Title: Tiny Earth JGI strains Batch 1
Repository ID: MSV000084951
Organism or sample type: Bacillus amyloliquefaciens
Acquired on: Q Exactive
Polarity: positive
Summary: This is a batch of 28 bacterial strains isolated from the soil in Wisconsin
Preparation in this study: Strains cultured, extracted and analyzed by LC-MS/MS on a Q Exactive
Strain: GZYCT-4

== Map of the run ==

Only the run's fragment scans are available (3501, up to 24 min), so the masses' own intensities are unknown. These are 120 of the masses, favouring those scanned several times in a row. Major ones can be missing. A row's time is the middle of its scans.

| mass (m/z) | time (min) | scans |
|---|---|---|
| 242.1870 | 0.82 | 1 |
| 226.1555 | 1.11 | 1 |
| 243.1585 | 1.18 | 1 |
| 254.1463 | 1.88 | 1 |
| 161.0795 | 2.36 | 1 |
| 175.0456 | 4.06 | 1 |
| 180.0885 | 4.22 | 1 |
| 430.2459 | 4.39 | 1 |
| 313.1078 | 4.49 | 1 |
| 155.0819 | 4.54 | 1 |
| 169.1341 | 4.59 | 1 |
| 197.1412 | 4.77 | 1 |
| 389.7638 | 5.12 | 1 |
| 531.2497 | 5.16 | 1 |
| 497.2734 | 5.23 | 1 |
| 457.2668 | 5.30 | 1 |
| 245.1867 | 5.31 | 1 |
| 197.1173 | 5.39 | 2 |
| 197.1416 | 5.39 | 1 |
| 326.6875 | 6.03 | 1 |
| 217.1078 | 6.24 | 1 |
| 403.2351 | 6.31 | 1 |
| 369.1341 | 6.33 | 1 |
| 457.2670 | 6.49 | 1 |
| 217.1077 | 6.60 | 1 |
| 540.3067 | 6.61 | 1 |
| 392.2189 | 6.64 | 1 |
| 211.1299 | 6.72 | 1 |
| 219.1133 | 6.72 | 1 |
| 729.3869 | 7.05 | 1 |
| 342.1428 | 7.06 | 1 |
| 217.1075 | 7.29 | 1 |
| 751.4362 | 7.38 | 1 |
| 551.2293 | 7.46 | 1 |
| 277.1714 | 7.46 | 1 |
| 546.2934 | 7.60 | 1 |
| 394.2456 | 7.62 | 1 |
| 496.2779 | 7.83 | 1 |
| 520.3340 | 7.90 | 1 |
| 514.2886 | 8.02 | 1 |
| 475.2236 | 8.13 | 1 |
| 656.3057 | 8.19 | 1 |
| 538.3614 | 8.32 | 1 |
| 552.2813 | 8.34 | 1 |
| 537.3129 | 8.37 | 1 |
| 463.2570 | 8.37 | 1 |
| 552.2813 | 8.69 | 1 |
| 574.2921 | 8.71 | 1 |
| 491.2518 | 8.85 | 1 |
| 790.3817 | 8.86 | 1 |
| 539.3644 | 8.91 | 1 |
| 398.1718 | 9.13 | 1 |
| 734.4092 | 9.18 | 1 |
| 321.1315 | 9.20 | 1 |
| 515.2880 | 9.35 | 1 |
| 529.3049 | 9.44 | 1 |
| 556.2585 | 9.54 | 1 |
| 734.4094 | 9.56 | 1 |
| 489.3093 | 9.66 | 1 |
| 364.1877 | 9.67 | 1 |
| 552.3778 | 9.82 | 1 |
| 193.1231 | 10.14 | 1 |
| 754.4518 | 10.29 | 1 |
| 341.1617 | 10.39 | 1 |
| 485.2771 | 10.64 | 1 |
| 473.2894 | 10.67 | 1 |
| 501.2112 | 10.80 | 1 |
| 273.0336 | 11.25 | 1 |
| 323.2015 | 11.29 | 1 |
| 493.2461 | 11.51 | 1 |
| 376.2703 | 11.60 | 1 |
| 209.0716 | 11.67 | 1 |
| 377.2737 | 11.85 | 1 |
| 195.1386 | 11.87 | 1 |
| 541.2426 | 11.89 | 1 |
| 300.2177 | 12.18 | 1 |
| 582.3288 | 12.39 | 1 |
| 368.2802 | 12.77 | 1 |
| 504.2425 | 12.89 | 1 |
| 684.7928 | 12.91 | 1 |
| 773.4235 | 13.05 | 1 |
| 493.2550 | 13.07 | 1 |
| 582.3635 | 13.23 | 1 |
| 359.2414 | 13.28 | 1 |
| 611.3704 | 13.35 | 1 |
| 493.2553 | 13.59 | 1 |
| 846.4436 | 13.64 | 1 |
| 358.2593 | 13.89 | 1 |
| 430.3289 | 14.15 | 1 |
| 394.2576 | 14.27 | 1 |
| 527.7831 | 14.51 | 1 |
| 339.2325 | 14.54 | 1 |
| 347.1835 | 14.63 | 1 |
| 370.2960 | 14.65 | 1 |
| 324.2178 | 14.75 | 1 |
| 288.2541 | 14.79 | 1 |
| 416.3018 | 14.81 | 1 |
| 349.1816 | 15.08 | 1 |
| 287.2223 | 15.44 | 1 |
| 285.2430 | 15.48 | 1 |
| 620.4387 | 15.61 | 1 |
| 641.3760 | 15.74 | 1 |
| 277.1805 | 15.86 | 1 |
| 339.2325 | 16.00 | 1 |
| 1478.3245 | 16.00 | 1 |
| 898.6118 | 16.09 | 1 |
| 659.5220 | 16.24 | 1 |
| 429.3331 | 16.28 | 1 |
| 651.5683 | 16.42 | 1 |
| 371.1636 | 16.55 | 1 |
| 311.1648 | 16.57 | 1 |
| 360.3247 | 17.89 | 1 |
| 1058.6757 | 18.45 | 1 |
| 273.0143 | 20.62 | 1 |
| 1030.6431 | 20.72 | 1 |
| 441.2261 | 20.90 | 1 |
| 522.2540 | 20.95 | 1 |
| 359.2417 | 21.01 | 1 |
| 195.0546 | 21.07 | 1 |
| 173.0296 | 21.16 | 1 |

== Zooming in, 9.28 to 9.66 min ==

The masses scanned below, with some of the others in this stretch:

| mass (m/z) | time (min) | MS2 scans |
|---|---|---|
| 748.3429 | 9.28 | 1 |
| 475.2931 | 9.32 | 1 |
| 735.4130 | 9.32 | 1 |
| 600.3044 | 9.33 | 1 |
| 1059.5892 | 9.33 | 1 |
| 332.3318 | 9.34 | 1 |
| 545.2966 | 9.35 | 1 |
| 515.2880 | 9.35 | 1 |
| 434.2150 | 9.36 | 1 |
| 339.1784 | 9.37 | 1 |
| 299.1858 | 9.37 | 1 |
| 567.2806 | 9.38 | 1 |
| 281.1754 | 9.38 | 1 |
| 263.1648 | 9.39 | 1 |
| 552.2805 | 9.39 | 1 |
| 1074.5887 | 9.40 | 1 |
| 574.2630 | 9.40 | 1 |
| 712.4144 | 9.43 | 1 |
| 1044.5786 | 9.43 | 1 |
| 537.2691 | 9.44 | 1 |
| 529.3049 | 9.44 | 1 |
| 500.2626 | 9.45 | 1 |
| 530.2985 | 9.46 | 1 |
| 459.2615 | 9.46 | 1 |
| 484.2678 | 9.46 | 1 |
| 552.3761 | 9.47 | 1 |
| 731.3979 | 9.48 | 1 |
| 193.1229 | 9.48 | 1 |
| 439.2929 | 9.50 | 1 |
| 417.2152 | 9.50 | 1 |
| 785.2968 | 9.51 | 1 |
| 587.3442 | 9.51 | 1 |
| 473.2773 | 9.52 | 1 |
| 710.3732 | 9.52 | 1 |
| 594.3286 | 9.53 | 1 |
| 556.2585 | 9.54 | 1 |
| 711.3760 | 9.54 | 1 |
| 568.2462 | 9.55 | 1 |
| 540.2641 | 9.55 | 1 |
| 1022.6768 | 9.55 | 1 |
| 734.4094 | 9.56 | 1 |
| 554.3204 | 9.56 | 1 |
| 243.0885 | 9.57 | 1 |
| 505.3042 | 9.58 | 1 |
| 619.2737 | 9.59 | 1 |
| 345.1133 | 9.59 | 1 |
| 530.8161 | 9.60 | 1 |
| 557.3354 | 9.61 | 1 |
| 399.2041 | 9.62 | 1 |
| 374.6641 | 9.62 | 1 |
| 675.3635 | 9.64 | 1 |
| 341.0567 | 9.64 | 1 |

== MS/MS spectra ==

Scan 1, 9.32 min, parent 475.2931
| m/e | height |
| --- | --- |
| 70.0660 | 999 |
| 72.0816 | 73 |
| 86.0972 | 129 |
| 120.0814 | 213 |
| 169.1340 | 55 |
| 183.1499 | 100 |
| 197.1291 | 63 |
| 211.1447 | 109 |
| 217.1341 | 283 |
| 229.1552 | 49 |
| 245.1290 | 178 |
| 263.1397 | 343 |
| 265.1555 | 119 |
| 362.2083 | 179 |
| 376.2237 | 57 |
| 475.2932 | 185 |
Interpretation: C25H39N4O5+; most likely C25H38N4O5 as [M+H]+. No structure assigned. A better scan would help confirm this.
Structure candidates for C25H38N4O5 [M+H]+, most likely first:
  7% CC(C)CC(NC(=O)C1CCCN1C(=O)C(N)C(C)C)C(=O)NC(Cc1ccccc1)C(=O)O (in silico)
  3% CCC(C)C(NC(=O)C1CCCN1C(=O)C(N)C(C)C)C(=O)NC(Cc1ccccc1)C(=O)O (in silico)
  90% none of these
Peak assignments:
  70.0660 C4H8N+
  72.0816 C4H10N+
  86.0972 C5H12N+
  120.0814 C8H10N+
  169.1340 C9H17N2O+
  183.1499 C10H19N2O+
  197.1291 C10H17N2O2+
  211.1447 C11H19N2O2+
  217.1341 C13H17N2O+
  229.1552 C11H21N2O3+
  245.1290 C14H17N2O2+
  263.1397 C14H19N2O3+
  265.1555 C14H21N2O3+
  362.2083 C19H28N3O4+ (C6H11NO lost)
  376.2237 C20H30N3O4+ (C5H9NO lost)
  475.2932 C25H39N4O5+ precursor

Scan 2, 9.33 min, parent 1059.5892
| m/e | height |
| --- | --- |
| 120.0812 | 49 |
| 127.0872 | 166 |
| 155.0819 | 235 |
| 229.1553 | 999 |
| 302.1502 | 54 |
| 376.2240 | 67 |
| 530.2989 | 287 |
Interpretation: The ion is C54H79N10O12+.
Peak assignments:
  120.0812 C8H10N+
  127.0872 C6H11N2O+
  155.0819 C7H11N2O2+
  229.1553 C11H21N2O3+
  376.2240 C20H30N3O4+

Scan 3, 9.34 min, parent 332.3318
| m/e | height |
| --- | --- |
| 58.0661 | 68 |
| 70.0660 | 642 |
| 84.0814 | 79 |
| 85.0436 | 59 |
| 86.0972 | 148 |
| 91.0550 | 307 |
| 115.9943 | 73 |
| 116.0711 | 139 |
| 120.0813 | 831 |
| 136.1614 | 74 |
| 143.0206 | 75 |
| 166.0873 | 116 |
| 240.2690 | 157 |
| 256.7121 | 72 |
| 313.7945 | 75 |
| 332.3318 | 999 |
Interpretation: Tentatively Benzyl-dimethyl-tetradecylammonium, CCCCCCCCCCCCCC[N+](C)(C)Cc1ccccc1 or a related isomer (C23H42N, [M]+).
Structure candidates for C23H42N [M]+, most likely first:
  35% Benzyl-dimethyl-tetradecylammonium, CCCCCCCCCCCCCC[N+](C)(C)Cc1ccccc1
  65% none of these
Peak assignments:
  58.0661 C3H8N+
  70.0660 C4H8N+
  84.0814 C5H10N+
  86.0972 C5H12N+
  91.0550 C7H7+
  120.0813 C8H10N+
  240.2690 C16H34N+ (C7H8 lost)
  332.3318 C23H42N+ precursor

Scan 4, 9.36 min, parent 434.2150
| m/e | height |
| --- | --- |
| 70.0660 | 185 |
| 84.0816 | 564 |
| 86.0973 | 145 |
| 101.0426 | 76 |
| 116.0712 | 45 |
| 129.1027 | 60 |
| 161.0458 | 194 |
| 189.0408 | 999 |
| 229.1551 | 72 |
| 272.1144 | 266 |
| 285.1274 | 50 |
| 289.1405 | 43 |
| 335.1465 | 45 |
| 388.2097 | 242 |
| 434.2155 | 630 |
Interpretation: Mass differences fit CH2O2 to 388.2097. Small ions: 129.1027 C6H13N2O+, 86.0973 C5H12N+, 84.0816 C5H10N+. Tentative formulas, best first: C19H36N3O4S2+, score 0.08.

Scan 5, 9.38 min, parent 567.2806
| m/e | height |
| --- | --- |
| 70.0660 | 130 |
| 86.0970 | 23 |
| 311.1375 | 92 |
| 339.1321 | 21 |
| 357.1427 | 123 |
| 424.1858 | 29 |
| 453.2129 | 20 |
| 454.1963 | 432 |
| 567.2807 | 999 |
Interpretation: The ion is C28H40N4NaO7+. Another ion of the same compound would help confirm this.
Peak assignments:
  70.0660 C4H8N+
  86.0970 C5H12N+
  311.1375 C16H20N2NaO3+
  424.1858 C21H27N3NaO5+ (C7H13NO2 lost)
  453.2129 C22H30N4NaO5+ (C6H10O2 lost)
  454.1963 C22H29N3NaO6+ (C6H11NO lost)
  567.2807 C28H40N4NaO7+ precursor

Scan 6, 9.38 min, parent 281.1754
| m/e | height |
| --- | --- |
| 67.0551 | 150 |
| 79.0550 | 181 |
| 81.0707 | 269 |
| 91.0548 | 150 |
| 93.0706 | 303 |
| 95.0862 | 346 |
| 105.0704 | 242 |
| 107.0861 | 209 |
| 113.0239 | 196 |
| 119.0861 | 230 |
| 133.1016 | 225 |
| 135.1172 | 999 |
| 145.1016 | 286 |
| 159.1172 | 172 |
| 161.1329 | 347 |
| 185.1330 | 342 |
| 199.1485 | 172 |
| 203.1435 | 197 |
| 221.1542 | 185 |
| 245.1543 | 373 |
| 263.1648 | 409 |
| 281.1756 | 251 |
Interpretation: The ion is C16H25O4+.
Peak assignments:
  67.0551 C5H7+
  79.0550 C6H7+
  81.0707 C6H9+
  91.0548 C7H7+ (C9H18O4 lost)
  93.0706 C7H9+ (C9H16O4 lost)
  95.0862 C7H11+ (C9H14O4 lost)
  105.0704 C8H9+ (C8H16O4 lost)
  107.0861 C8H11+ (C8H14O4 lost)
  113.0239 C5H5O3+ (C11H20O lost)
  119.0861 C9H11+ (C7H14O4 lost)
  133.1016 C10H13+ (C6H12O4 lost)
  135.1172 C10H15+ (C6H10O4 lost)
  145.1016 C11H13+ (C5H12O4 lost)
  159.1172 C12H15+ (C4H10O4 lost)
  161.1329 C12H17+ (C4H8O4 lost)
  185.1330 C14H17+
  199.1485 C15H19+
  203.1435 C14H19O+ (C2H6O3 lost)
  221.1542 C14H21O2+ (C2H4O2 lost)
  245.1543 C16H21O2+ (2 H2O lost)
  263.1648 C16H23O3+ (H2O lost)
  281.1756 C16H25O4+ precursor

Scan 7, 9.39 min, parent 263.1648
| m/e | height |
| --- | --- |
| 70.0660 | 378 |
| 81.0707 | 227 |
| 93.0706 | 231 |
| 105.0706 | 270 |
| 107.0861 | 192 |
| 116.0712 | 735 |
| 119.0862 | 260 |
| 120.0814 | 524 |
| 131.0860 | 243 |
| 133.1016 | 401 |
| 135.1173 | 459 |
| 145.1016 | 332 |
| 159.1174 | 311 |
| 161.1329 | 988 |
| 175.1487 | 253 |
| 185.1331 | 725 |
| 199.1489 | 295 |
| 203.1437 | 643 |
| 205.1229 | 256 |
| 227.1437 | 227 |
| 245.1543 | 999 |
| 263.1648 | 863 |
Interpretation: Mass differences fit H2O to 245.1543, 2 H2O to 227.1437, C2H4O2 to 203.1437, CH2O2 + H2O to 199.1489. Small ions: 161.1329 C12H17+, 159.1174 C12H15+, 145.1016 C11H13+, 135.1173 C10H15+, 133.1016 C10H13+, 131.0860 C10H11+, 119.0862 C9H11+, 107.0861 C8H11+, 105.0706 C8H9+, 93.0706 C7H9+, 81.0707 C6H9+.

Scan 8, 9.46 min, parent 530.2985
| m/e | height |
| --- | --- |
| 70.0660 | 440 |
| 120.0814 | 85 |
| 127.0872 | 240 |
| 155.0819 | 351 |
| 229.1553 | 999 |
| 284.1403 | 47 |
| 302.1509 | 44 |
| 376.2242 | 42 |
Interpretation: C27H40N5O6+; most likely C27H39N5O6 as [M+H]+. No structure assigned.
Structure candidates for C27H39N5O6 [M+H]+, most likely first:
  49% CCC(C)C(NC(=O)C1CCCN1C(=O)C(Cc1ccccc1)NC(=O)C1CCCN1C(=O)CN)C(=O)O
  21% CC(C)CC(NC(=O)C1CCCN1C(=O)C(Cc1ccccc1)NC(=O)C1CCCN1C(=O)CN)C(=O)O
  30% none of these
Peak assignments:
  70.0660 C4H8N+
  120.0814 C8H10N+
  127.0872 C6H11N2O+
  155.0819 C7H11N2O2+
  229.1553 C11H21N2O3+
  284.1403 C16H18N3O2+
  302.1509 C16H20N3O3+
  376.2242 C20H30N3O4+ (C7H10N2O2 lost)

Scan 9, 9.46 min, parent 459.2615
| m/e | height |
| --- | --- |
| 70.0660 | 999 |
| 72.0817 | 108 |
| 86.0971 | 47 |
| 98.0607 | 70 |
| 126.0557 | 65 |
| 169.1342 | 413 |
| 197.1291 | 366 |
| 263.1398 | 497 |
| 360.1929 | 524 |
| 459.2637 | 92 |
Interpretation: C24H35N4O5+; most likely C24H34N4O5 as [M+H]+. No structure assigned.
Structure candidates for C24H34N4O5 [M+H]+, most likely first:
  22% CC(C)C(N)C(=O)N1CCCC1C(=O)N1CCCC1C(=O)NC(Cc1ccccc1)C(=O)O (in silico)
  78% none of these
Peak assignments:
  70.0660 C4H8N+
  72.0817 C4H10N+
  86.0971 C5H12N+
  98.0607 C5H8NO+
  126.0557 C6H8NO2+
  169.1342 C9H17N2O+
  197.1291 C10H17N2O2+
  263.1398 C14H19N2O3+ (C10H16N2O2 lost)
  360.1929 C19H26N3O4+ (C5H9NO lost)
  459.2637 C24H35N4O5+ precursor

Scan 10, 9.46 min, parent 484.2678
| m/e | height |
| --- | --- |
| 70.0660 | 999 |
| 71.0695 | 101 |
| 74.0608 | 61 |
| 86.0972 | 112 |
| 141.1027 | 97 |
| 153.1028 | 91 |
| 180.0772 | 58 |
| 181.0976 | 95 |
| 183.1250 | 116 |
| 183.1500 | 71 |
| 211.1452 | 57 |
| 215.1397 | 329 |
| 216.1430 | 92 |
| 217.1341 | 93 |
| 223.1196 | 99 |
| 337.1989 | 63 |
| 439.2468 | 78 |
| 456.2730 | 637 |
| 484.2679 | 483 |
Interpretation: C24H34N7O4+; most likely C24H33N7O4 as [M+H]+. No structure assigned. Class: Carboxylic acids and derivatives.
Peak assignments:
  70.0660 C4H8N+
  74.0608 C3H8NO+
  86.0972 C5H12N+
  141.1027 C7H13N2O+
  153.1028 C8H13N2O+
  180.0772 C8H10N3O2+
  181.0976 C9H13N2O2+
  183.1250 C8H15N4O+
  183.1500 C10H19N2O+
  211.1452 C11H19N2O2+
  215.1397 C10H19N2O3+
  217.1341 C13H17N2O+
  223.1196 C10H15N4O2+
  337.1989 C15H25N6O3+ (C9H9NO lost)
  439.2468 C23H31N6O3+ (CH3NO lost)
  456.2730 C23H34N7O3+ (CO lost)
  484.2679 C24H34N7O4+ precursor

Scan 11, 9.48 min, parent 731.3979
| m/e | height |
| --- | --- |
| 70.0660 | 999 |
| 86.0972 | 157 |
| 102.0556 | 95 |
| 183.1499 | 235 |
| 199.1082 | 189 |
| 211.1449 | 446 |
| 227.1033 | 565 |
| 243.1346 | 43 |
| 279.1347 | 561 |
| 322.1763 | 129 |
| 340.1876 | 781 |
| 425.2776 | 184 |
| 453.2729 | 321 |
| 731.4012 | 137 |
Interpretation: C36H55N6O10+; most likely C36H54N6O10 as [M+H]+. No structure assigned.
Peak assignments:
  70.0660 C4H8N+
  86.0972 C5H12N+
  102.0556 C4H8NO2+
  183.1499 C10H19N2O+
  199.1082 C9H15N2O3+
  211.1449 C11H19N2O2+
  227.1033 C10H15N2O4+
  243.1346 C11H19N2O4+
  279.1347 C14H19N2O4+
  322.1763 C14H22N6O3+•
  340.1876 C16H26N3O5+
  425.2776 C21H37N4O5+
  453.2729 C22H37N4O6+
  731.4012 C36H55N6O10+ precursor

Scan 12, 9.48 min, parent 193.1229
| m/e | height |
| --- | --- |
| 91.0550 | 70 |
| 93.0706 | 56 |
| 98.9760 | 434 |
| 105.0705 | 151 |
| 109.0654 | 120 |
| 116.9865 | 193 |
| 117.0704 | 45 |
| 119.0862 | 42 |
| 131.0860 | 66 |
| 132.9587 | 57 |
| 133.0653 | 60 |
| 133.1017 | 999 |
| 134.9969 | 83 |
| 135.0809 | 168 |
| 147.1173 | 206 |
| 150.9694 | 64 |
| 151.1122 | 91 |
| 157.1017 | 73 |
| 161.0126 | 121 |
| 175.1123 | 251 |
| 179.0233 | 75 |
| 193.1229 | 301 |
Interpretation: The ion is C12H17O2+.
Structure candidates for C12H18O3 [M+H-H2O]+, most likely first:
  22% Jasmonic acid, CCC=CCC1C(=O)CCC1CC(=O)O
  78% none of these
Peak assignments:
  91.0550 C7H7+ (C5H10O2 lost)
  93.0706 C7H9+ (C5H8O2 lost)
  105.0705 C8H9+ (C4H8O2 lost)
  109.0654 C7H9O+ (C5H8O lost)
  117.0704 C9H9+ (C3H8O2 lost)
  119.0862 C9H11+ (C3H6O2 lost)
  131.0860 C10H11+ (C2H6O2 lost)
  133.0653 C9H9O+ (C3H8O lost)
  133.1017 C10H13+ (C2H4O2 lost)
  135.0809 C9H11O+ (C3H6O lost)
  147.1173 C11H15+ (CH2O2 lost)
  151.1122 C10H15O+ (C2H2O lost)
  157.1017 C12H13+ (2 H2O lost)
  175.1123 C12H15O+ (H2O lost)
  193.1229 C12H17O2+ precursor

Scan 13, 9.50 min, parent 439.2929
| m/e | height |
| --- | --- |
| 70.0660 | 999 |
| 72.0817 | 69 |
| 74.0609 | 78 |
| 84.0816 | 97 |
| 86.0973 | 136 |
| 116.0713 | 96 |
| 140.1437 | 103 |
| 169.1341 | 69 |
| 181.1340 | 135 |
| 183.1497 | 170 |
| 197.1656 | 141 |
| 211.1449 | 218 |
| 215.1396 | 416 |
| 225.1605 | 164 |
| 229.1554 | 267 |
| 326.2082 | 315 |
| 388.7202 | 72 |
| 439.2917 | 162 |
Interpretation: C22H39N4O5+; most likely C22H38N4O5 as [M+H]+. No structure assigned.
Peak assignments:
  70.0660 C4H8N+
  72.0817 C4H10N+
  74.0609 C3H8NO+
  84.0816 C5H10N+
  86.0973 C5H12N+
  116.0713 C5H10NO2+
  140.1437 C9H18N+
  169.1341 C9H17N2O+
  181.1340 C10H17N2O+
  183.1497 C10H19N2O+
  197.1656 C11H21N2O+
  211.1449 C11H19N2O2+
  215.1396 C10H19N2O3+
  225.1605 C12H21N2O2+
  229.1554 C11H21N2O3+
  326.2082 C16H28N3O4+ (C6H11NO lost)
  439.2917 C22H39N4O5+ precursor

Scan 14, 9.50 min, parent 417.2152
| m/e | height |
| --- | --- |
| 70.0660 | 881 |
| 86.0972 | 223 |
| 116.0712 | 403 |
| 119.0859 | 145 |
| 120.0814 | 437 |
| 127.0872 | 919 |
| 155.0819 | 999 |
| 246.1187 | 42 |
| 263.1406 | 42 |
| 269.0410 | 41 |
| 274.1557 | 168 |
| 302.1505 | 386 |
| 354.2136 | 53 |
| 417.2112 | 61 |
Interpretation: C21H29N4O5+; most likely C21H28N4O5 as [M+H]+. No structure assigned.
Structure candidates for C21H28N4O5 [M+H]+, most likely first:
  21% NCC(=O)N1CCCC1C(=O)NC(Cc1ccccc1)C(=O)N1CCCC1C(=O)O (in silico)
  79% none of these
Peak assignments:
  70.0660 C4H8N+
  86.0972 C5H12N+
  116.0712 C5H10NO2+
  119.0859 C9H11+
  120.0814 C8H10N+
  127.0872 C6H11N2O+
  155.0819 C7H11N2O2+
  263.1406 C14H19N2O3+ (C7H10N2O2 lost)
  274.1557 C15H20N3O2+ (C6H9NO3 lost)
  302.1505 C16H20N3O3+ (C5H9NO2 lost)
  417.2112 C21H29N4O5+ precursor

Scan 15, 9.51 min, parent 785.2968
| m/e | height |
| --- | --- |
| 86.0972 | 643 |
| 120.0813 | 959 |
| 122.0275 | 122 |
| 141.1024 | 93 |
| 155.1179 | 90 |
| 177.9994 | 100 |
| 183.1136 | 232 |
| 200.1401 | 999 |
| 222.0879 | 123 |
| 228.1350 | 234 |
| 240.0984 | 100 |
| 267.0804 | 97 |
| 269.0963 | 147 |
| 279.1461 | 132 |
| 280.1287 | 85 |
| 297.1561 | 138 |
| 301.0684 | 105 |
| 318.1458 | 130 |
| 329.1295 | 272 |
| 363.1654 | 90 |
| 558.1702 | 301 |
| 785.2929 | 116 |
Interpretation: C32H49N8O11S2+; most likely C32H48N8O11S2 as [M+H]+. No structure assigned.
Peak assignments:
  86.0972 C5H12N+
  120.0813 C8H10N+
  122.0275 C3H8NO2S+
  141.1024 C7H13N2O+
  155.1179 C8H15N2O+
  200.1401 C9H18N3O2+
  222.0879 C10H12N3O3+
  228.1350 C10H18N3O3+
  240.0984 C10H14N3O4+
  785.2929 C32H49N8O11S2+ precursor

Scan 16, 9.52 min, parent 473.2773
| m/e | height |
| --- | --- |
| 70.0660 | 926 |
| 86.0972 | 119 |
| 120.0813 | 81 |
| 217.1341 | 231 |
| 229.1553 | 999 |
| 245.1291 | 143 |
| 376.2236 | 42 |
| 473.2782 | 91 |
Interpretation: C25H37N4O5+; most likely C25H36N4O5 as [M+H]+. No structure assigned.
Structure candidates for C25H36N4O5 [M+H]+, most likely first:
  16% CCC(C)C(NC(=O)C1CCCN1C(=O)C(Cc1ccccc1)NC(=O)C1CCCN1)C(=O)O (in silico)
  5% CC(C)CC(NC(=O)C1CCCN1C(=O)C(Cc1ccccc1)NC(=O)C1CCCN1)C(=O)O (in silico)
  79% none of these
Peak assignments:
  70.0660 C4H8N+
  86.0972 C5H12N+
  120.0813 C8H10N+
  217.1341 C13H17N2O+
  229.1553 C11H21N2O3+
  245.1291 C14H17N2O2+
  376.2236 C20H30N3O4+ (C5H7NO lost)
  473.2782 C25H37N4O5+ precursor

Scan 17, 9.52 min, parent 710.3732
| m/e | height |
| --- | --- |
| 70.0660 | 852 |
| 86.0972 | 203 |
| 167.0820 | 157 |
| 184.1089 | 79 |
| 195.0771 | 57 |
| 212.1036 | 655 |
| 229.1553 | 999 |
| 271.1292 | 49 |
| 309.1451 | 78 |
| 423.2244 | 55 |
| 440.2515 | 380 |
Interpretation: C32H52N7O11+; most likely C32H51N7O11 as [M+H]+. No structure assigned.
Peak assignments:
  70.0660 C4H8N+
  86.0972 C5H12N+
  167.0820 C8H11N2O2+
  184.1089 C8H14N3O2+
  195.0771 C9H11N2O3+
  212.1036 C9H14N3O3+
  229.1553 C11H21N2O3+
  271.1292 C12H19N2O5+
  309.1451 C15H21N2O5+

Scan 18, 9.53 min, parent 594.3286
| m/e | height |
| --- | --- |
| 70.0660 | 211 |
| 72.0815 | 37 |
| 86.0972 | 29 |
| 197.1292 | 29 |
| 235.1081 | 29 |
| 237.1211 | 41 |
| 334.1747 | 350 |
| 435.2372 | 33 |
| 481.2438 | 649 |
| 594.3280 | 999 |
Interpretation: C30H45N5NaO6+; most likely C30H45N5O6 as [M+Na]+. No structure assigned.
Structure candidates for C30H45N5O6 [M+Na]+, most likely first:
  9% CCC(C)C(NC(=O)C(Cc1ccccc1)NC(=O)C1CCCN1C(=O)C1CCCN1C(=O)C(N)C(C)C)C(=O)O (in silico)
  8% CC(C)CC(NC(=O)C(Cc1ccccc1)NC(=O)C1CCCN1C(=O)C1CCCN1C(=O)C(N)C(C)C)C(=O)O
  83% none of these
Peak assignments:
  70.0660 C4H8N+
  72.0815 C4H10N+
  86.0972 C5H12N+
  197.1292 C10H17N2O2+
  235.1081 C12H15N2O3+
  334.1747 C15H25N3NaO4+
  435.2372 C23H32N4NaO3+ (C7H13NO3 lost)
  481.2438 C24H34N4NaO5+ (C6H11NO lost)
  594.3280 C30H45N5NaO6+ precursor

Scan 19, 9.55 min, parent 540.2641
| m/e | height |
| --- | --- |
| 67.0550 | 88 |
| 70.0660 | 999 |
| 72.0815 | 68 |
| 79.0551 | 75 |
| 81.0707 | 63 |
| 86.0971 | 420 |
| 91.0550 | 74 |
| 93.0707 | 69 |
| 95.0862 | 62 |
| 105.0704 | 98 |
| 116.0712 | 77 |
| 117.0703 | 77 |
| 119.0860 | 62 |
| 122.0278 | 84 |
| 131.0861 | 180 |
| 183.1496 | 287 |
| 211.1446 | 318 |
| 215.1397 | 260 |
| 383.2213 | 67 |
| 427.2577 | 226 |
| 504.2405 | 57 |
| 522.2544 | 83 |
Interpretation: Small ions: 131.0861 C10H11+, 119.0860 C9H11+, 117.0703 C9H9+, 116.0712 C5H10NO2+, 105.0704 C8H9+, 95.0862 C7H11+, 93.0707 C7H9+, 91.0550 C7H7+, 86.0971 C5H12N+, 72.0815 C4H10N+.

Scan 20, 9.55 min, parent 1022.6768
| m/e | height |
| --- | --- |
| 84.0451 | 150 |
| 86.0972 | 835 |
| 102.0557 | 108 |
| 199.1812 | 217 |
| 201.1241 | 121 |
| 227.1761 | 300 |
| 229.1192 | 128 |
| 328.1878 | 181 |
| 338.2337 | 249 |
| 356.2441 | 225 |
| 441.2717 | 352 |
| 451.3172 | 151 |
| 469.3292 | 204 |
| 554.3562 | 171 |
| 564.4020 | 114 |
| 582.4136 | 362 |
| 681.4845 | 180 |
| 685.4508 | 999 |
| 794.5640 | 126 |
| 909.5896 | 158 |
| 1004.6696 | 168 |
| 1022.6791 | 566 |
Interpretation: C52H92N7O13+; most likely C52H91N7O13 as [M+H]+. No structure assigned.
Peak assignments:
  84.0451 C4H6NO+
  86.0972 C5H12N+
  102.0557 C4H8NO2+
  199.1812 C11H23N2O+
  201.1241 C9H17N2O3+
  227.1761 C12H23N2O2+
  229.1192 C10H17N2O4+
  328.1878 C15H26N3O5+
  338.2337 C19H32NO4+
  356.2441 C19H34NO5+
  564.4020 C31H54N3O6+
  1004.6696 C52H90N7O12+ (H2O lost)
  1022.6791 C52H92N7O13+ precursor

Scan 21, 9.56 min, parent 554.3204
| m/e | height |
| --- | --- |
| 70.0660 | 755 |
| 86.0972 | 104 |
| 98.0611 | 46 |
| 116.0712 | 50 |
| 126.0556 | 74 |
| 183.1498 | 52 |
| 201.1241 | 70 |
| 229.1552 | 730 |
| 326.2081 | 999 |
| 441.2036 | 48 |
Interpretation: C26H44N5O8+; most likely C26H43N5O8 as [M+H]+. No structure assigned. Class: Polypeptides.
Structure candidates for C26H43N5O8 [M+H]+, most likely first:
  11% CCC(C)C(NC(=O)C1CCCN1C(=O)C1CCCN1C(=O)C(NC(=O)C(N)CC(=O)O)C(C)CC)C(=O)O (in silico)
  89% none of these
Peak assignments:
  70.0660 C4H8N+
  86.0972 C5H12N+
  98.0611 C5H8NO+
  116.0712 C5H10NO2+
  126.0556 C6H8NO2+
  183.1498 C10H19N2O+
  201.1241 C9H17N2O3+
  229.1552 C11H21N2O3+
  326.2081 C16H28N3O4+

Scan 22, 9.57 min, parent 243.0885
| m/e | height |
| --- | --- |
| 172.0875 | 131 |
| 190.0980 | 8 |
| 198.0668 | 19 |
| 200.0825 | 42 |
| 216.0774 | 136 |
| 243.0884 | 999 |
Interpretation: Level 2: lumichrome | C12H10N4O2 | [M+H]+ | Cc1cc2nc3[nH]c(=O)[nH]c(=O)c3nc2cc1C.
Peak assignments:
  172.0875 C10H10N3+ (C2HNO2 lost)
  198.0668 C11H8N3O+ (CH3NO lost)
  200.0825 C11H10N3O+ (HNCO lost)
  216.0774 C11H10N3O2+ (HCN lost)
  243.0884 C12H11N4O2+ precursor

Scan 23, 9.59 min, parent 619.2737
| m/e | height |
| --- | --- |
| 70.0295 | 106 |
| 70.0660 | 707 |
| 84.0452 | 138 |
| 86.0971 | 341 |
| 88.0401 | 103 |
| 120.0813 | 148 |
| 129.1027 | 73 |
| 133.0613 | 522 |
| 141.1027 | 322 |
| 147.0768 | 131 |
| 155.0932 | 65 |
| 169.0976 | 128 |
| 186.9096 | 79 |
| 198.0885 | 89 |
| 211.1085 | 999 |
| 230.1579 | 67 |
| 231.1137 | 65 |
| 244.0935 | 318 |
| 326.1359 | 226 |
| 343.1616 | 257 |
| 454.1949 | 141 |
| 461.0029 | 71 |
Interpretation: Small ions: 169.0976 C8H13N2O2+, 155.0932 C6H11N4O+, 147.0768 C5H11N2O3+, 141.1027 C7H13N2O+, 129.1027 C6H13N2O+, 120.0813 C8H10N+, 88.0401 C3H6NO2+, 86.0971 C5H12N+.

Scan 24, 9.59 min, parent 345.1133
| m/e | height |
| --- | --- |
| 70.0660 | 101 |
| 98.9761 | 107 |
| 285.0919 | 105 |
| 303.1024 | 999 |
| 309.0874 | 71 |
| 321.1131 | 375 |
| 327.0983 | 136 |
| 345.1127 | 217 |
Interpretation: Mass differences fit C2H2O to 303.1024, C2H4O2 to 285.0919.

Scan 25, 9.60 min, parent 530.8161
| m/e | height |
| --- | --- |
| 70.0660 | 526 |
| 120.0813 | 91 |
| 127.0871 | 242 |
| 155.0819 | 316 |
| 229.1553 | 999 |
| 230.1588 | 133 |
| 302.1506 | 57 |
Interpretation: Small ions: 155.0819 C7H11N2O2+, 127.0871 C6H11N2O+, 120.0813 C8H10N+.

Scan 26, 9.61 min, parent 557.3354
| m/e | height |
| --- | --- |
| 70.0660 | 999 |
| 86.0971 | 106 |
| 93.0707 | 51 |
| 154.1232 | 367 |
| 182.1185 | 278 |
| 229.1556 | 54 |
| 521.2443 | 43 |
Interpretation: C30H45N4O6+; most likely C30H44N4O6 as [M+H]+. No structure assigned.
Peak assignments:
  70.0660 C4H8N+
  86.0971 C5H12N+
  93.0707 C7H9+
  154.1232 C9H16NO+
  182.1185 C10H16NO2+
  229.1556 C11H21N2O3+

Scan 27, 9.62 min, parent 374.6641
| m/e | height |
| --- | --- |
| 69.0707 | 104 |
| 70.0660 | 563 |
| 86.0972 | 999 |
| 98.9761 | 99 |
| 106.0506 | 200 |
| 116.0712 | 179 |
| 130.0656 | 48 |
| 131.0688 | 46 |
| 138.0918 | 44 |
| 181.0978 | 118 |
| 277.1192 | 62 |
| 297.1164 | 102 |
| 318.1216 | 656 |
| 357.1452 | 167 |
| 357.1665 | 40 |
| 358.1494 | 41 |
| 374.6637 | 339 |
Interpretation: Small ions: 116.0712 C5H10NO2+, 106.0506 C3H8NO3+, 86.0972 C5H12N+.

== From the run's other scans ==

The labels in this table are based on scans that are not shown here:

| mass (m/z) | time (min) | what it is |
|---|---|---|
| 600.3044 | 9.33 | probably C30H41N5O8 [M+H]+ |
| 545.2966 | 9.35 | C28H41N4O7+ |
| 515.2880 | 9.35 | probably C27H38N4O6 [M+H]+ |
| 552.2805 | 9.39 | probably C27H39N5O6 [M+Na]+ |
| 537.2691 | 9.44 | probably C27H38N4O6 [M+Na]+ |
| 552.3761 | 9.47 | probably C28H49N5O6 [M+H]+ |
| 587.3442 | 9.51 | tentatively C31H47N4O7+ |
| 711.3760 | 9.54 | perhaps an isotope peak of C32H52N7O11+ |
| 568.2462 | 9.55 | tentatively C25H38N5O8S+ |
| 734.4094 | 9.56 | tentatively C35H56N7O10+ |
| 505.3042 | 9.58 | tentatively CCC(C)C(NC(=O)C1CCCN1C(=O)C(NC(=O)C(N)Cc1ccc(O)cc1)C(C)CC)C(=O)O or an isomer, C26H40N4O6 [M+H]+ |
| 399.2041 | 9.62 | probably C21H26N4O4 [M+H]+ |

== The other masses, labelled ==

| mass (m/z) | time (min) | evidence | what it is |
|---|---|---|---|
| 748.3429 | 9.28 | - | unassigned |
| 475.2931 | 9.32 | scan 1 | probably C25H38N4O5 [M+H]+ |
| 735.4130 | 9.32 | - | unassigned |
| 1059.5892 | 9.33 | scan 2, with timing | probably [2M+H]+ of the molecule that gives 552.2805 (C27H39N5O6) |
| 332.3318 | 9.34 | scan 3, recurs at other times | tentatively Benzyl-dimethyl-tetradecylammonium or an isomer, C23H42N [M]+, usually a lab contaminant (perhaps background, or a peak's tail) |
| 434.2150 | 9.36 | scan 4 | unassigned |
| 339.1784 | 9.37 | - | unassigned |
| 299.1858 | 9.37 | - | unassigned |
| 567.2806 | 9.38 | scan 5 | probably C28H40N4NaO7+ |
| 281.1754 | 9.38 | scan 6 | C16H25O4+ |
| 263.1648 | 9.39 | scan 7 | unassigned |
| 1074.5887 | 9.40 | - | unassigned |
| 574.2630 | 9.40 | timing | probably [M+2Na-H]+ of the molecule that gives 552.2805 (C27H39N5O6) |
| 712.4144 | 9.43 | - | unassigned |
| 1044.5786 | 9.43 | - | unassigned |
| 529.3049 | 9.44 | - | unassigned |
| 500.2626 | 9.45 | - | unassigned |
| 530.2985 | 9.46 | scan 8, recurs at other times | probably C27H39N5O6 [M+H]+ (perhaps background, or a peak's tail) |
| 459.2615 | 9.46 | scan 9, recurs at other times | probably C24H34N4O5 [M+H]+ (perhaps background, or a peak's tail) |
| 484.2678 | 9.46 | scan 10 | probably C24H33N7O4 [M+H]+ |
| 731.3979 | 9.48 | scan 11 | probably C36H54N6O10 [M+H]+ |
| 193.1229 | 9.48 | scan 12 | C12H17O2+ |
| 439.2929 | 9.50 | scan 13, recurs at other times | probably C22H38N4O5 [M+H]+ (perhaps background, or a peak's tail) |
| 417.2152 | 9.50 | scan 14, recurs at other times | probably C21H28N4O5 [M+H]+ (perhaps background, or a peak's tail) |
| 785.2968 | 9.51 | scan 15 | probably C32H48N8O11S2 [M+H]+ |
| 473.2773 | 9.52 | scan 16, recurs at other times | probably C25H36N4O5 [M+H]+ (perhaps background, or a peak's tail) |
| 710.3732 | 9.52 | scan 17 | probably C32H51N7O11 [M+H]+ |
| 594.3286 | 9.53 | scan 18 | probably C30H45N5O6 [M+Na]+ |
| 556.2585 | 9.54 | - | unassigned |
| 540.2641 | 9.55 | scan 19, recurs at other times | unassigned (perhaps background, or a peak's tail) |
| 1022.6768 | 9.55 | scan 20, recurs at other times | probably C52H91N7O13 [M+H]+ (perhaps background, or a peak's tail) |
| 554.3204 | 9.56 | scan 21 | probably C26H43N5O8 [M+H]+ |
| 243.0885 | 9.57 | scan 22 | putatively lumichrome, C12H10N4O2 [M+H]+ |
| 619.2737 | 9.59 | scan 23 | unassigned |
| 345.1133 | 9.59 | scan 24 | unassigned |
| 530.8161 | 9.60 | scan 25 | unassigned |
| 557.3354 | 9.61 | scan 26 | probably C30H44N4O6 [M+H]+ |
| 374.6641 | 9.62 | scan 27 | unassigned |
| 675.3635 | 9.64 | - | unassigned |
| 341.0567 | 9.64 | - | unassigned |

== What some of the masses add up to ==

- At 9.39 min, 3 masses probably come from one molecule, C27H39N5O6: 552.2805 [M+Na]+, 574.2630 [M+2Na-H]+ and 1059.5892 [2M+H]+.